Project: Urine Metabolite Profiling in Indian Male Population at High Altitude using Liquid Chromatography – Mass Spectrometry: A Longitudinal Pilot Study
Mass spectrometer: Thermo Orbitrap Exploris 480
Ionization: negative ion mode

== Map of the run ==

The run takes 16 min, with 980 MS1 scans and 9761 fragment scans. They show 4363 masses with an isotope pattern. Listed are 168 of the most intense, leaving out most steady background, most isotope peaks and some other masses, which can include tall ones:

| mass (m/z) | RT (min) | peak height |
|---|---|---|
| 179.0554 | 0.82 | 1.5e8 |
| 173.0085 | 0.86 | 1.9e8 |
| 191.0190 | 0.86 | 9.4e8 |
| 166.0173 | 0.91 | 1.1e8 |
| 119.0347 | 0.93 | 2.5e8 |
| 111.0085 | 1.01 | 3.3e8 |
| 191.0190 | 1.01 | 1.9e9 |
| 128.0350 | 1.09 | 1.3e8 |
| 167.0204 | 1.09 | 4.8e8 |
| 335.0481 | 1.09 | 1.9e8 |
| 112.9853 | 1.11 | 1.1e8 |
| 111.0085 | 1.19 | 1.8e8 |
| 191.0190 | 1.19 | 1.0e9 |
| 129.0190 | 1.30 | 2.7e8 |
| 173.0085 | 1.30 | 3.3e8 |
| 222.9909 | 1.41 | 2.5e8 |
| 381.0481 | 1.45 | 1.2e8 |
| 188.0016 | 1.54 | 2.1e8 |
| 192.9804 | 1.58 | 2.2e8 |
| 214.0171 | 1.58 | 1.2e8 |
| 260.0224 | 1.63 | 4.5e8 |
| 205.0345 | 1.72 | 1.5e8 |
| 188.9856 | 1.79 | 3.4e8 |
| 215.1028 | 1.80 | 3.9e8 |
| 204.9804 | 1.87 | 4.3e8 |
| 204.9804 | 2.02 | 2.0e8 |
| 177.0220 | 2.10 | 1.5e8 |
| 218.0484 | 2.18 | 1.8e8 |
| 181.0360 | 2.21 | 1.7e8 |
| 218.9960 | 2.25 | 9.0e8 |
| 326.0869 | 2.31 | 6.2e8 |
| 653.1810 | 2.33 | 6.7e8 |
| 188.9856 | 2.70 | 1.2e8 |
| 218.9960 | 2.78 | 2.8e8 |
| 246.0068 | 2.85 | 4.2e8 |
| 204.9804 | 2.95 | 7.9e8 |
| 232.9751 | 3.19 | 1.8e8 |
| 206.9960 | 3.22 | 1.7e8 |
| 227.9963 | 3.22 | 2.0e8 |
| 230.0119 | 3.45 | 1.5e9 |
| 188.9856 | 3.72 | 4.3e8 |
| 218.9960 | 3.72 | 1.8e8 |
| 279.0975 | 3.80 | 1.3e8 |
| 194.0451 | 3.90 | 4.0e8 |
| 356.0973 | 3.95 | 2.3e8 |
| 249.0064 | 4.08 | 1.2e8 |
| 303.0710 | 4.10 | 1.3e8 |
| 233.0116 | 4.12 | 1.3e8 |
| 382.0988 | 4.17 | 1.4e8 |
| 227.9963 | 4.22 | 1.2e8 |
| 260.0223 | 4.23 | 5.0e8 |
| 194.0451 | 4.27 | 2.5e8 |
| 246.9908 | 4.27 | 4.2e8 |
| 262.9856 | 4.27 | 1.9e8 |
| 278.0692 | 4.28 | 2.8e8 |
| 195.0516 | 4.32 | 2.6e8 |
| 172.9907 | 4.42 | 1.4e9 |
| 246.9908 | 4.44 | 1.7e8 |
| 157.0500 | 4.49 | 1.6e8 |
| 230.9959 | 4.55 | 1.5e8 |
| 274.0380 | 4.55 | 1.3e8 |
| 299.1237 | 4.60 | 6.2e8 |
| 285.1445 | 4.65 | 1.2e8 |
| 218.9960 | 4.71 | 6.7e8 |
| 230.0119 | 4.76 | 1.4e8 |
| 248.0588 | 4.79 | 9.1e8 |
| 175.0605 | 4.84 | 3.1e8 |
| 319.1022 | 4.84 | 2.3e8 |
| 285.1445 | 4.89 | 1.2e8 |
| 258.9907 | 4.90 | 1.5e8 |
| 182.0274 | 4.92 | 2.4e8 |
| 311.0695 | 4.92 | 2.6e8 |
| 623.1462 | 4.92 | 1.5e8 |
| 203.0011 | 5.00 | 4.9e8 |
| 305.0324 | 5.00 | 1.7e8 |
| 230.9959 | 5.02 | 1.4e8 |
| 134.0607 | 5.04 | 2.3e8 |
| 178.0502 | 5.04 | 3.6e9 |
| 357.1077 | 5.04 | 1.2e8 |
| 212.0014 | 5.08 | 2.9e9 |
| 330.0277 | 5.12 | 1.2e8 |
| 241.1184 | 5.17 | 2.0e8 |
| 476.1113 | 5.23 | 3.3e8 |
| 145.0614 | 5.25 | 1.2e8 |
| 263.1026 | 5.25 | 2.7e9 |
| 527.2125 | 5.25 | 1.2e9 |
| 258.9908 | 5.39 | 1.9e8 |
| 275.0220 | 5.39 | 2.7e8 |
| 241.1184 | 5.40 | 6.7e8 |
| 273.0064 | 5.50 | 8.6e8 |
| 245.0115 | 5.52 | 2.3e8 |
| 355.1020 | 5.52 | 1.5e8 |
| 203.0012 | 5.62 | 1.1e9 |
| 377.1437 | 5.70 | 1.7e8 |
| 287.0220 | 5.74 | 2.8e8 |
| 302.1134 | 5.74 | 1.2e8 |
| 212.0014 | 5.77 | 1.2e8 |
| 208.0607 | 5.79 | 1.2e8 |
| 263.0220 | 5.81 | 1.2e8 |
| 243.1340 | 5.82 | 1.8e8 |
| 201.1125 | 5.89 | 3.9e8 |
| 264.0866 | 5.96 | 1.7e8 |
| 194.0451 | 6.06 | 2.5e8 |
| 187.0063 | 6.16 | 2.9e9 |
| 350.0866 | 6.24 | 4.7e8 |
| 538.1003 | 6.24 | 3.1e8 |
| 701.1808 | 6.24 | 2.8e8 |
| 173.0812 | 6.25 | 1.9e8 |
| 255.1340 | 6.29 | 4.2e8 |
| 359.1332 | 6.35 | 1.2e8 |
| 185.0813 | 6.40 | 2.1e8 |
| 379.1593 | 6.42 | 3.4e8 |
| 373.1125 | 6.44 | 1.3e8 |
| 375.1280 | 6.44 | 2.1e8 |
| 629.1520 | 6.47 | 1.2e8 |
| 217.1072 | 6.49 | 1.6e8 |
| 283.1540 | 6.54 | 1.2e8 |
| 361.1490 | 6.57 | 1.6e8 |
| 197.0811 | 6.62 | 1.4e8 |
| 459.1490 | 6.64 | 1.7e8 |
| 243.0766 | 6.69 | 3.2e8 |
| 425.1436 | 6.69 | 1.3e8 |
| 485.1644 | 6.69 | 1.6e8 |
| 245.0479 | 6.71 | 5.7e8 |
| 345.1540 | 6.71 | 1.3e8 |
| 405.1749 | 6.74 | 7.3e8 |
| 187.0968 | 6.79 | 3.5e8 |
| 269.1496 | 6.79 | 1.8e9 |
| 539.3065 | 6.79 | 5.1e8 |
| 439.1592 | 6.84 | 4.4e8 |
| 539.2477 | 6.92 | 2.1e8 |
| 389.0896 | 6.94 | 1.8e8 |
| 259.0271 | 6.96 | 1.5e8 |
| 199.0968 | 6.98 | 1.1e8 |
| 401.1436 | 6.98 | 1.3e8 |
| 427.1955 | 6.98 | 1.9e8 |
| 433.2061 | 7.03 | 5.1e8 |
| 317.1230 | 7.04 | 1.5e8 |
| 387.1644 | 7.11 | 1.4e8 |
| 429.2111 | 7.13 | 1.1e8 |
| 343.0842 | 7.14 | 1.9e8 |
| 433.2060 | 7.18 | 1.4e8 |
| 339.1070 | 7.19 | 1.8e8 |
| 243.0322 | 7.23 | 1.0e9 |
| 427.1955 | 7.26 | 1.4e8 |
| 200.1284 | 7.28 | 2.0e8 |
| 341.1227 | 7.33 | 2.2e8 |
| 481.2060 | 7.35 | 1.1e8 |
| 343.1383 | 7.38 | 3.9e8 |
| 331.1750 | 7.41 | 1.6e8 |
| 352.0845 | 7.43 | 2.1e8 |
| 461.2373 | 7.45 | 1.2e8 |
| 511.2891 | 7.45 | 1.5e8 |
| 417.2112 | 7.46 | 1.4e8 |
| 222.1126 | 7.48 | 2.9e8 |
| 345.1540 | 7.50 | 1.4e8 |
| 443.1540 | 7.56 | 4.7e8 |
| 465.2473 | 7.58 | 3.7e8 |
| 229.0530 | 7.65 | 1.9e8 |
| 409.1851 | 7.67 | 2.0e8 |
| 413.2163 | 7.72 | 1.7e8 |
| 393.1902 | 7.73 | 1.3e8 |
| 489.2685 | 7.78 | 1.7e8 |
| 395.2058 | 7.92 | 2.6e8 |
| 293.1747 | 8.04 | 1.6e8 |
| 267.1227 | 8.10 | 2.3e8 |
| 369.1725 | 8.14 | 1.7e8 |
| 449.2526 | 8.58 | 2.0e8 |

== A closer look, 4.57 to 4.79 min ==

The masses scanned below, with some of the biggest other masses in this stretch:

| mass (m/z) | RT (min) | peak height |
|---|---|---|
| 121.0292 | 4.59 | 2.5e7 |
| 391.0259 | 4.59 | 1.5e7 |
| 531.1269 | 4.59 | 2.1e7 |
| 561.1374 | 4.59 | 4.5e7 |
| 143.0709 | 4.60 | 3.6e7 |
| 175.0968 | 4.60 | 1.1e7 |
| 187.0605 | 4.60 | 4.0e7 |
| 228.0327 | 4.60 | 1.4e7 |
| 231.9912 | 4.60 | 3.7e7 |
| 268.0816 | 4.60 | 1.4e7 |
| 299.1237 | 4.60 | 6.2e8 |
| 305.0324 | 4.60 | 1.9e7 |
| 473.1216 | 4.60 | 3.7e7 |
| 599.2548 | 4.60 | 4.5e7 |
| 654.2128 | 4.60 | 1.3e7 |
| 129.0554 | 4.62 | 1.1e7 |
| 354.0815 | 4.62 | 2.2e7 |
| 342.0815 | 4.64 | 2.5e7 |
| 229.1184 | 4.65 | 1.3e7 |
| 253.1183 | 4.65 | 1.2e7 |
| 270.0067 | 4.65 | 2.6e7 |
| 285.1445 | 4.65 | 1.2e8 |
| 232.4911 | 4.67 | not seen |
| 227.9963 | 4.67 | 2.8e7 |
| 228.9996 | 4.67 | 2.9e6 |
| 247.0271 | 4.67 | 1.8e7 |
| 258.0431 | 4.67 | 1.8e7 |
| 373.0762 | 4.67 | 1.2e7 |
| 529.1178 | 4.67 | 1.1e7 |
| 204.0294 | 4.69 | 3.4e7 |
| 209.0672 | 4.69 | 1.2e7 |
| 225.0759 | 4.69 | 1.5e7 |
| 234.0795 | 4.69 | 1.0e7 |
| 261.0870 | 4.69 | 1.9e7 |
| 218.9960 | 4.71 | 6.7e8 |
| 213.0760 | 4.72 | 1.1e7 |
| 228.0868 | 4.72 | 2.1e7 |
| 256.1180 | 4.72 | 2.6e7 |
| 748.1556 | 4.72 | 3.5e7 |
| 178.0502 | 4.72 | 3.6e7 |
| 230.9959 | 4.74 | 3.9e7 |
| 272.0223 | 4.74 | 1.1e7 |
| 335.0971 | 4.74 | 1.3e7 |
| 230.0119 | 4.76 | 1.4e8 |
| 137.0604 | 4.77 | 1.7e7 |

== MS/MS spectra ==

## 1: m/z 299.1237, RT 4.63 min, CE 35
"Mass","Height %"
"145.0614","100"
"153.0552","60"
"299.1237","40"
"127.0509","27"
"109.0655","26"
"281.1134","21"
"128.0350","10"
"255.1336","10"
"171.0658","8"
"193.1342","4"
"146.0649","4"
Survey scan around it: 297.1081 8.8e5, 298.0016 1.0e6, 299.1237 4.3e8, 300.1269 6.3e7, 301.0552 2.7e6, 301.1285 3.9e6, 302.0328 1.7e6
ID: Ion formula C13H19N2O6-; adduct and structure open. Likely class: Carboxylic acids and derivatives.

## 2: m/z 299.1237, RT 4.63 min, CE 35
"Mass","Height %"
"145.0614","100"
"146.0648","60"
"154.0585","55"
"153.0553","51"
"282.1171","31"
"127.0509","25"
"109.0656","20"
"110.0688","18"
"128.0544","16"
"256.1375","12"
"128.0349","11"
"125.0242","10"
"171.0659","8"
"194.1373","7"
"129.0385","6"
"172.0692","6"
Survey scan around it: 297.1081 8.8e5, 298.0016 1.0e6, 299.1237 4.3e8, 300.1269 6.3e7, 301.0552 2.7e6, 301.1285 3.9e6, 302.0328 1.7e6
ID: Fragment formulas: 153.0553 C8H9O3-, 145.0614 C5H9N2O3-. Ion C13H19N2O6-, likely [M-H]- of C13H20N2O6; structure open. Likely class: Carboxylic acids and derivatives.

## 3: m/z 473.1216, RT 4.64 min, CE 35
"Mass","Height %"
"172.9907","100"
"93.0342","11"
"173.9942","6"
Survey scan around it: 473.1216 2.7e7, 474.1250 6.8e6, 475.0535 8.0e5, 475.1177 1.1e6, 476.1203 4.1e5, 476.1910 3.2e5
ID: Small ions: 93.0342 C6H5O-. Ranked ion formulas (unconfirmed): C19H25N2O10S-, score 0.87. The first would be C19H26N2O10S as [M-H]-. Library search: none.

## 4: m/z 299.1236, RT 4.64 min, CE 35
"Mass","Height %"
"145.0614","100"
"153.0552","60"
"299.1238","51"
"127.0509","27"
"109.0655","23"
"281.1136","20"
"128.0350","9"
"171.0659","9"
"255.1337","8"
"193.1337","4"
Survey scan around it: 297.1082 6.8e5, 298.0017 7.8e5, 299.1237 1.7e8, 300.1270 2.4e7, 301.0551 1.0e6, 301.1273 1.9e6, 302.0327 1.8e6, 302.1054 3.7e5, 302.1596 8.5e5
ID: Ion formula C13H19N2O6-; adduct and structure open. Likely class: Carboxylic acids and derivatives.

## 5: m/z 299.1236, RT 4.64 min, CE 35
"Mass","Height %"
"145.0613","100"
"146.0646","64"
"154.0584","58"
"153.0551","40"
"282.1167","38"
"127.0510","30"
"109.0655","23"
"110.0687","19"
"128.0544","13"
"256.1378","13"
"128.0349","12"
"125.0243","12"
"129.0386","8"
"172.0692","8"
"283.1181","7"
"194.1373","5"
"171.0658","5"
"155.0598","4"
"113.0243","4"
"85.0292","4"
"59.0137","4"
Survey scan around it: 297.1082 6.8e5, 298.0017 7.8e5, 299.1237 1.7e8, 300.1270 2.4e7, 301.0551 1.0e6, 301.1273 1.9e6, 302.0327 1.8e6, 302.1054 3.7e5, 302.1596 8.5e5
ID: Assigned product ions: 153.0551 C8H9O3-, 145.0613 C5H9N2O3-, 127.0510 C5H7N2O2-, 109.0655 C7H9O-. Ion C13H19N2O6-, likely [M-H]- of C13H20N2O6; structure open. Likely class: Carboxylic acids and derivatives.

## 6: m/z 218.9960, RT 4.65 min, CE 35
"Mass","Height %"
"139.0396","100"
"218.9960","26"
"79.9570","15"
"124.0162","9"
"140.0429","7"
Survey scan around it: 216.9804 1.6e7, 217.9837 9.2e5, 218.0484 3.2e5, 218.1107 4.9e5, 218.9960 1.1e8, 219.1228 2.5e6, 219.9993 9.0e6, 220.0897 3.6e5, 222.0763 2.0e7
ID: Ion formula C7H7O6S-; adduct and structure open. Likely class: Organic sulfuric acids and derivatives.

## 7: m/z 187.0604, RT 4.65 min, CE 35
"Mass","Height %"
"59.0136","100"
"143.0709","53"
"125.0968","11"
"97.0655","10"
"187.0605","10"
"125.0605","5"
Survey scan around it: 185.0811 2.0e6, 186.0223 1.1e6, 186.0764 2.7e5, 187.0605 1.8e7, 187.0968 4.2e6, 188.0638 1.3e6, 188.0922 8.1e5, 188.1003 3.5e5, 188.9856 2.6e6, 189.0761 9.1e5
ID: Level 3: related to the [M-H]- ion of 2-oxoadipate, O=C(O)CCCC(=O)C(=O)O, with +C2H4 (+28.0313 Da). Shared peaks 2, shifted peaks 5. Formula C8H12O5, [M-H]-. The scaffold is a hypothesis.

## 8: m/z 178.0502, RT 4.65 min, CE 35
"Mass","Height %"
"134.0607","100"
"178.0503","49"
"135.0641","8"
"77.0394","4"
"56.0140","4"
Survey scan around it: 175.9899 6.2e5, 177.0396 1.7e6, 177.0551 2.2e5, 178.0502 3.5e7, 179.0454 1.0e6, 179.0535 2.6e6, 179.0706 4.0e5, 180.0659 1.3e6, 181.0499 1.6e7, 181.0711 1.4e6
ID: Assigned product ions: 134.0607 C8H8NO-, 77.0394 C6H5-. Ion formula C9H8NO3-; adduct and structure open.

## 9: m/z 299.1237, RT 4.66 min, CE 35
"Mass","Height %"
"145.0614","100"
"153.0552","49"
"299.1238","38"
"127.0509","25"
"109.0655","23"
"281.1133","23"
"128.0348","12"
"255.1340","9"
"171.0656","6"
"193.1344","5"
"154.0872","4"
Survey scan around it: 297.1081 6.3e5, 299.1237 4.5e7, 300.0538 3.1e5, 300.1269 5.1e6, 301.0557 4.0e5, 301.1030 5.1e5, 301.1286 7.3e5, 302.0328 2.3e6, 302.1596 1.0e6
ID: Ion formula C13H19N2O6-; adduct and structure open. Likely class: Carboxylic acids and derivatives.

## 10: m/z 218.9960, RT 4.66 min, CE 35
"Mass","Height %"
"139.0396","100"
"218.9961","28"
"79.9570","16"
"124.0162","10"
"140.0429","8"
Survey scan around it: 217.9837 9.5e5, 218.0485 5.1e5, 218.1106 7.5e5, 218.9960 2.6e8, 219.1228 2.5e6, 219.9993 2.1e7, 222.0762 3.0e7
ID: Ion formula C7H7O6S-; adduct and structure open. Likely class: Organic sulfuric acids and derivatives.

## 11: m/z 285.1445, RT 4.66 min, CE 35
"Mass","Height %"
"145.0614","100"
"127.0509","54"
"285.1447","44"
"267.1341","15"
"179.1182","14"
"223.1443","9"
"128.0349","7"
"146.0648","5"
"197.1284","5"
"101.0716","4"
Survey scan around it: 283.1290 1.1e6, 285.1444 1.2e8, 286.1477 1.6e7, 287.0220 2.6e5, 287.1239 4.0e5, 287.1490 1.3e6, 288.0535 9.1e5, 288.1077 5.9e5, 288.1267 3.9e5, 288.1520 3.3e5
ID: Assigned ions: 145.0614 C5H9N2O3-, 127.0509 C5H7N2O2-. Ion C13H21N2O5-, likely [M-H]- of C13H22N2O5; structure open. Likely class: Carboxylic acids and derivatives.

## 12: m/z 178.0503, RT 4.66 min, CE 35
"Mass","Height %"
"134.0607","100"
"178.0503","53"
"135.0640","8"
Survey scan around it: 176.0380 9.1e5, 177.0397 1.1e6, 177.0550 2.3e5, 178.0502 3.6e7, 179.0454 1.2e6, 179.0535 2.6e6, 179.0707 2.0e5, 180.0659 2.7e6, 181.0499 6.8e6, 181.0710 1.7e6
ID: Ion formula C9H8NO3-; adduct and structure open.

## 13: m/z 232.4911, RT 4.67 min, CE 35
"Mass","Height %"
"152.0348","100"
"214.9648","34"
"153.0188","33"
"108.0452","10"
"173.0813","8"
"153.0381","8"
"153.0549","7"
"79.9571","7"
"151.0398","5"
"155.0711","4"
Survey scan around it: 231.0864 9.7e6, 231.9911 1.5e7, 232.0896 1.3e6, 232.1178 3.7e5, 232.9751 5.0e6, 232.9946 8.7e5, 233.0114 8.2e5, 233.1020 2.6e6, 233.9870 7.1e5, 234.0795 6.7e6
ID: No formula scored well. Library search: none.

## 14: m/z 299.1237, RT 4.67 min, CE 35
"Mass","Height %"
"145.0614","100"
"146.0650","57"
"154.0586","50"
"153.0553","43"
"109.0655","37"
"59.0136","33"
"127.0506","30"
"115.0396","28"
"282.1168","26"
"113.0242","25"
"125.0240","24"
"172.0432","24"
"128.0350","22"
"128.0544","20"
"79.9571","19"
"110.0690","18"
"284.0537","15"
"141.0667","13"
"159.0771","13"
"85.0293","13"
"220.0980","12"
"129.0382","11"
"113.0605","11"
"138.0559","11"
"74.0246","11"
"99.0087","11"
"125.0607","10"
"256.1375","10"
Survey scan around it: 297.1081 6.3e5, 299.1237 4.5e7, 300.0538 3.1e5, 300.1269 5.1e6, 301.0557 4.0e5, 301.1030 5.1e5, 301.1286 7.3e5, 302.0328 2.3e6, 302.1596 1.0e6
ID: Assigned product ions: 153.0553 C8H9O3-, 145.0614 C5H9N2O3-, 109.0655 C7H9O-, 59.0136 C2H3O2-. Ion formula C13H19N2O6-; adduct and structure open. Likely class: Carboxylic acids and derivatives.

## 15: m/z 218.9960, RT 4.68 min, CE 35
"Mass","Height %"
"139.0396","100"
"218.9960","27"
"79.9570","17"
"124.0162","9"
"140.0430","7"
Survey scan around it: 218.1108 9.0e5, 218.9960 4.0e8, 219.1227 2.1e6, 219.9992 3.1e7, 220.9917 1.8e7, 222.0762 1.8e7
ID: Ion formula C7H7O6S-; adduct and structure open. Likely class: Organic sulfuric acids and derivatives.

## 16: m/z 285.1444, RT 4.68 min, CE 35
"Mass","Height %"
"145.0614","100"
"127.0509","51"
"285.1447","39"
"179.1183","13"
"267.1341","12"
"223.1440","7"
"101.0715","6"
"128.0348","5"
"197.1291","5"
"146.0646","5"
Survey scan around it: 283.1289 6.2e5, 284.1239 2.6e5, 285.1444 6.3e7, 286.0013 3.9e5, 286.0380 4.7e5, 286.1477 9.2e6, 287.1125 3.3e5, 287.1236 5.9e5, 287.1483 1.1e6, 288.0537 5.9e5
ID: Fragments: 145.0614 C5H9N2O3-, 127.0509 C5H7N2O2-. Ion C13H21N2O5-, likely [M-H]- of C13H22N2O5; structure open. Likely class: Carboxylic acids and derivatives.

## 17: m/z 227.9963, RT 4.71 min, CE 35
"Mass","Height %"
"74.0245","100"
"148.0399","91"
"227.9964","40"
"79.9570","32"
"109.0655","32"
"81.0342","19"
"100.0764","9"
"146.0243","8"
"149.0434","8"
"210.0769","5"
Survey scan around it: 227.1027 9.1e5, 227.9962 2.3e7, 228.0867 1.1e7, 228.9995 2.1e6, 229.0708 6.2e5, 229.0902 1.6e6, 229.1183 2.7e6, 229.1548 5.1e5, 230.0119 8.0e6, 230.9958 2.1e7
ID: Losses from the precursor: SO3 to 148.0399. Fragments: 148.0399 C8H6NO2-, 81.0342 C5H5O-. Ion C8H6NO5S-, likely [M-H]- of C8H7NO5S; structure open.
Candidates for C8H7NO5S [M-H]-, with the chance of each: (5-hydroxy-1H-indol-6-yl) hydrogen sulfate, O=S(=O)(O)Oc1cc2[nH]ccc2cc1O: 0.07 | (2-oxo-1,3-dihydroindol-5-yl) hydrogen sulfate, O=C1Cc2cc(OS(=O)(=O)O)ccc2N1: 0.04 | O=S(=O)(O)Oc1cc2cc[nH]c2cc1O (in silico): 0.04 | 5,6-dihydroxyindole-1-sulfonic acid, O=S(=O)(O)n1ccc2cc(O)c(O)cc21: 0.03 | something else: 0.82

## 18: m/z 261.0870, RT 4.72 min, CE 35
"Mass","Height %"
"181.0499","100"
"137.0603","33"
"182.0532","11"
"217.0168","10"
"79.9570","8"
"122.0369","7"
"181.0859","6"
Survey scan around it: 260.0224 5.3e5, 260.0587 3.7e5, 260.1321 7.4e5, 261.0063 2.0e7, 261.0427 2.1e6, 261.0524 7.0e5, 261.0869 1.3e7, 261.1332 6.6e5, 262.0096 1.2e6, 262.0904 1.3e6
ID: Tentatively Asp-Phe, NC(CC(=O)O)C(=O)NC(Cc1ccccc1)C(=O)O or a related isomer (C13H16N2O5, [M-H-H2O]-). This ion alone may not settle the call. The spectrum may be mixed.

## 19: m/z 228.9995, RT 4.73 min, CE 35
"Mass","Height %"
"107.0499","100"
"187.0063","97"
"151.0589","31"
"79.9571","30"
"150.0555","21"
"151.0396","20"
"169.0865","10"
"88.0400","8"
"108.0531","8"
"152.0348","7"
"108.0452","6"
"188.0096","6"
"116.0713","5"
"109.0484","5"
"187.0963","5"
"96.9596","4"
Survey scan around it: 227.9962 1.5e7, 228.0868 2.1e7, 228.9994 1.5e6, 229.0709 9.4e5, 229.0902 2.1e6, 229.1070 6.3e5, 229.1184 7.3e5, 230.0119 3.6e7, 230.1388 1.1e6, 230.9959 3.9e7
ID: Best ion formula, uncertain: C8H6NO5S-. The selected precursor is its M+1 isotope peak. The spectrum may be mixed.

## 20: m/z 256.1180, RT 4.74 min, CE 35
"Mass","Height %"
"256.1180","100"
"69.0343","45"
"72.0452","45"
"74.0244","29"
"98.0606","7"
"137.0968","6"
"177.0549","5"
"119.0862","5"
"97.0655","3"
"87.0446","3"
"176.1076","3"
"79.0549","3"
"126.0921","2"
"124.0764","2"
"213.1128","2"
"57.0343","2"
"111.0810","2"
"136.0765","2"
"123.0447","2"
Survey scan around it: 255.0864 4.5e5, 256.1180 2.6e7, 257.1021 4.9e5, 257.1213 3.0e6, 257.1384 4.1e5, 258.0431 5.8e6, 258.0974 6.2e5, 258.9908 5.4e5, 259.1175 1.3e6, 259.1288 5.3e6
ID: Tentatively the lipid FA 10:2;O2 amide of glycine (C12H19NO5, [M-H]-).

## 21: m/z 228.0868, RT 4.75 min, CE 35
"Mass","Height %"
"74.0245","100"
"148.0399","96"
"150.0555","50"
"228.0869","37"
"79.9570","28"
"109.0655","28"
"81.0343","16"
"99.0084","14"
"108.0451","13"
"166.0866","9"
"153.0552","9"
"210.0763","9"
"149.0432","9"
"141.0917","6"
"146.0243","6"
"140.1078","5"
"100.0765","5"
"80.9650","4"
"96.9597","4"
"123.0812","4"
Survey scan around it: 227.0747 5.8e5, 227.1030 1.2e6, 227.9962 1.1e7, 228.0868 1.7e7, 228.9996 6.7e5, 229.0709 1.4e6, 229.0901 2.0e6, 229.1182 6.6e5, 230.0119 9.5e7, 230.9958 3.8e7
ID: Assigned product ions: 150.0555 C8H8NO2-, 148.0399 C8H6NO2-, 74.0245 C2H4NO2-. Tentatively the lipid FA 8:2;O2 amide of glycine (C10H15NO5, [M-H]-).

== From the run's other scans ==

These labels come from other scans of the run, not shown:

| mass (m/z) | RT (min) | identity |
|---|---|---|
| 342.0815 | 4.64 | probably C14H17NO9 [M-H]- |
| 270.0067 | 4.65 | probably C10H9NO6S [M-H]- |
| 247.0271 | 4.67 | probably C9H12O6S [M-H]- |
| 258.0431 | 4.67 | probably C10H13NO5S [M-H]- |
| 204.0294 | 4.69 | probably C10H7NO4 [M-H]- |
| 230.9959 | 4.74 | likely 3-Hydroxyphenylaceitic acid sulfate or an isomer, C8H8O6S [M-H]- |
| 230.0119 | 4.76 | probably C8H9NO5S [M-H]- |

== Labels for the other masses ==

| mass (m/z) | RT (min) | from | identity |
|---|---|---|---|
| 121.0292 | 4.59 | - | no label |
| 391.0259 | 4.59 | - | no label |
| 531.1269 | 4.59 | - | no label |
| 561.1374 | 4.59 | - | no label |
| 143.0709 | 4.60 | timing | probably an in-source fragment of the molecule that gives 187.0605 (C8H12O5) |
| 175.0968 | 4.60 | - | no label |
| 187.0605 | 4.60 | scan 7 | probably C8H12O5 [M-H]- |
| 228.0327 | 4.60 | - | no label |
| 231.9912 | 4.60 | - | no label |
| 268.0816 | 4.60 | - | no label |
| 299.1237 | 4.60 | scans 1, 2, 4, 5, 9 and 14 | probably C13H20N2O6 [M-H]- |
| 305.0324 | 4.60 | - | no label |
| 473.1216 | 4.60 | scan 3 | no label |
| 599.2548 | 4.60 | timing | probably [2M-H]- of the molecule that gives 299.1237 (C13H20N2O6) |
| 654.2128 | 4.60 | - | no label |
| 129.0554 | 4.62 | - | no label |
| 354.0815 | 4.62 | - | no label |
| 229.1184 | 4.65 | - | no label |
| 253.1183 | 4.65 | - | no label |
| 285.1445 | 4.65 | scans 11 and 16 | probably C13H22N2O5 [M-H]- |
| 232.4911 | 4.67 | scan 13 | no label |
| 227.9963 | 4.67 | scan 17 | probably C8H7NO5S [M-H]- |
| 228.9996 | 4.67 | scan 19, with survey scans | probably an isotope peak of 227.9963 |
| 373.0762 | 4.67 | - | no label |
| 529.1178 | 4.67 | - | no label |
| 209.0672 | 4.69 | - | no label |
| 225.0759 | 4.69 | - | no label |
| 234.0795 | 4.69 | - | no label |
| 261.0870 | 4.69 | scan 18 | tentatively Asp-Phe or an isomer, C13H16N2O5 [M-H-H2O]- (the spectrum may be mixed) |
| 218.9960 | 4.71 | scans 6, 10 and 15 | C7H7O6S- |
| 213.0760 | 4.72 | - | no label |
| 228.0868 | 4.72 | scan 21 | tentatively FA 8:2;O2 amide of glycine, C10H15NO5 [M-H]- |
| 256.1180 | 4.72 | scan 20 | tentatively FA 10:2;O2 amide of glycine, C12H19NO5 [M-H]- |
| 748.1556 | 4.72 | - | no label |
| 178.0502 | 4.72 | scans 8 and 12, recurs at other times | C9H8NO3- (perhaps background, or a peak's tail) |
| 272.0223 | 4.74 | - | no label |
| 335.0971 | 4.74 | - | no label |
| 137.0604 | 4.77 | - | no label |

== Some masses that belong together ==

- At 4.60 min, 2 masses probably come from one molecule, C13H20N2O6: 299.1237 [M-H]- and 599.2548 [2M-H]-.
- At 4.60 min, 2 masses probably come from one molecule, C8H12O5: 187.0605 [M-H]- and 143.0709 fragment.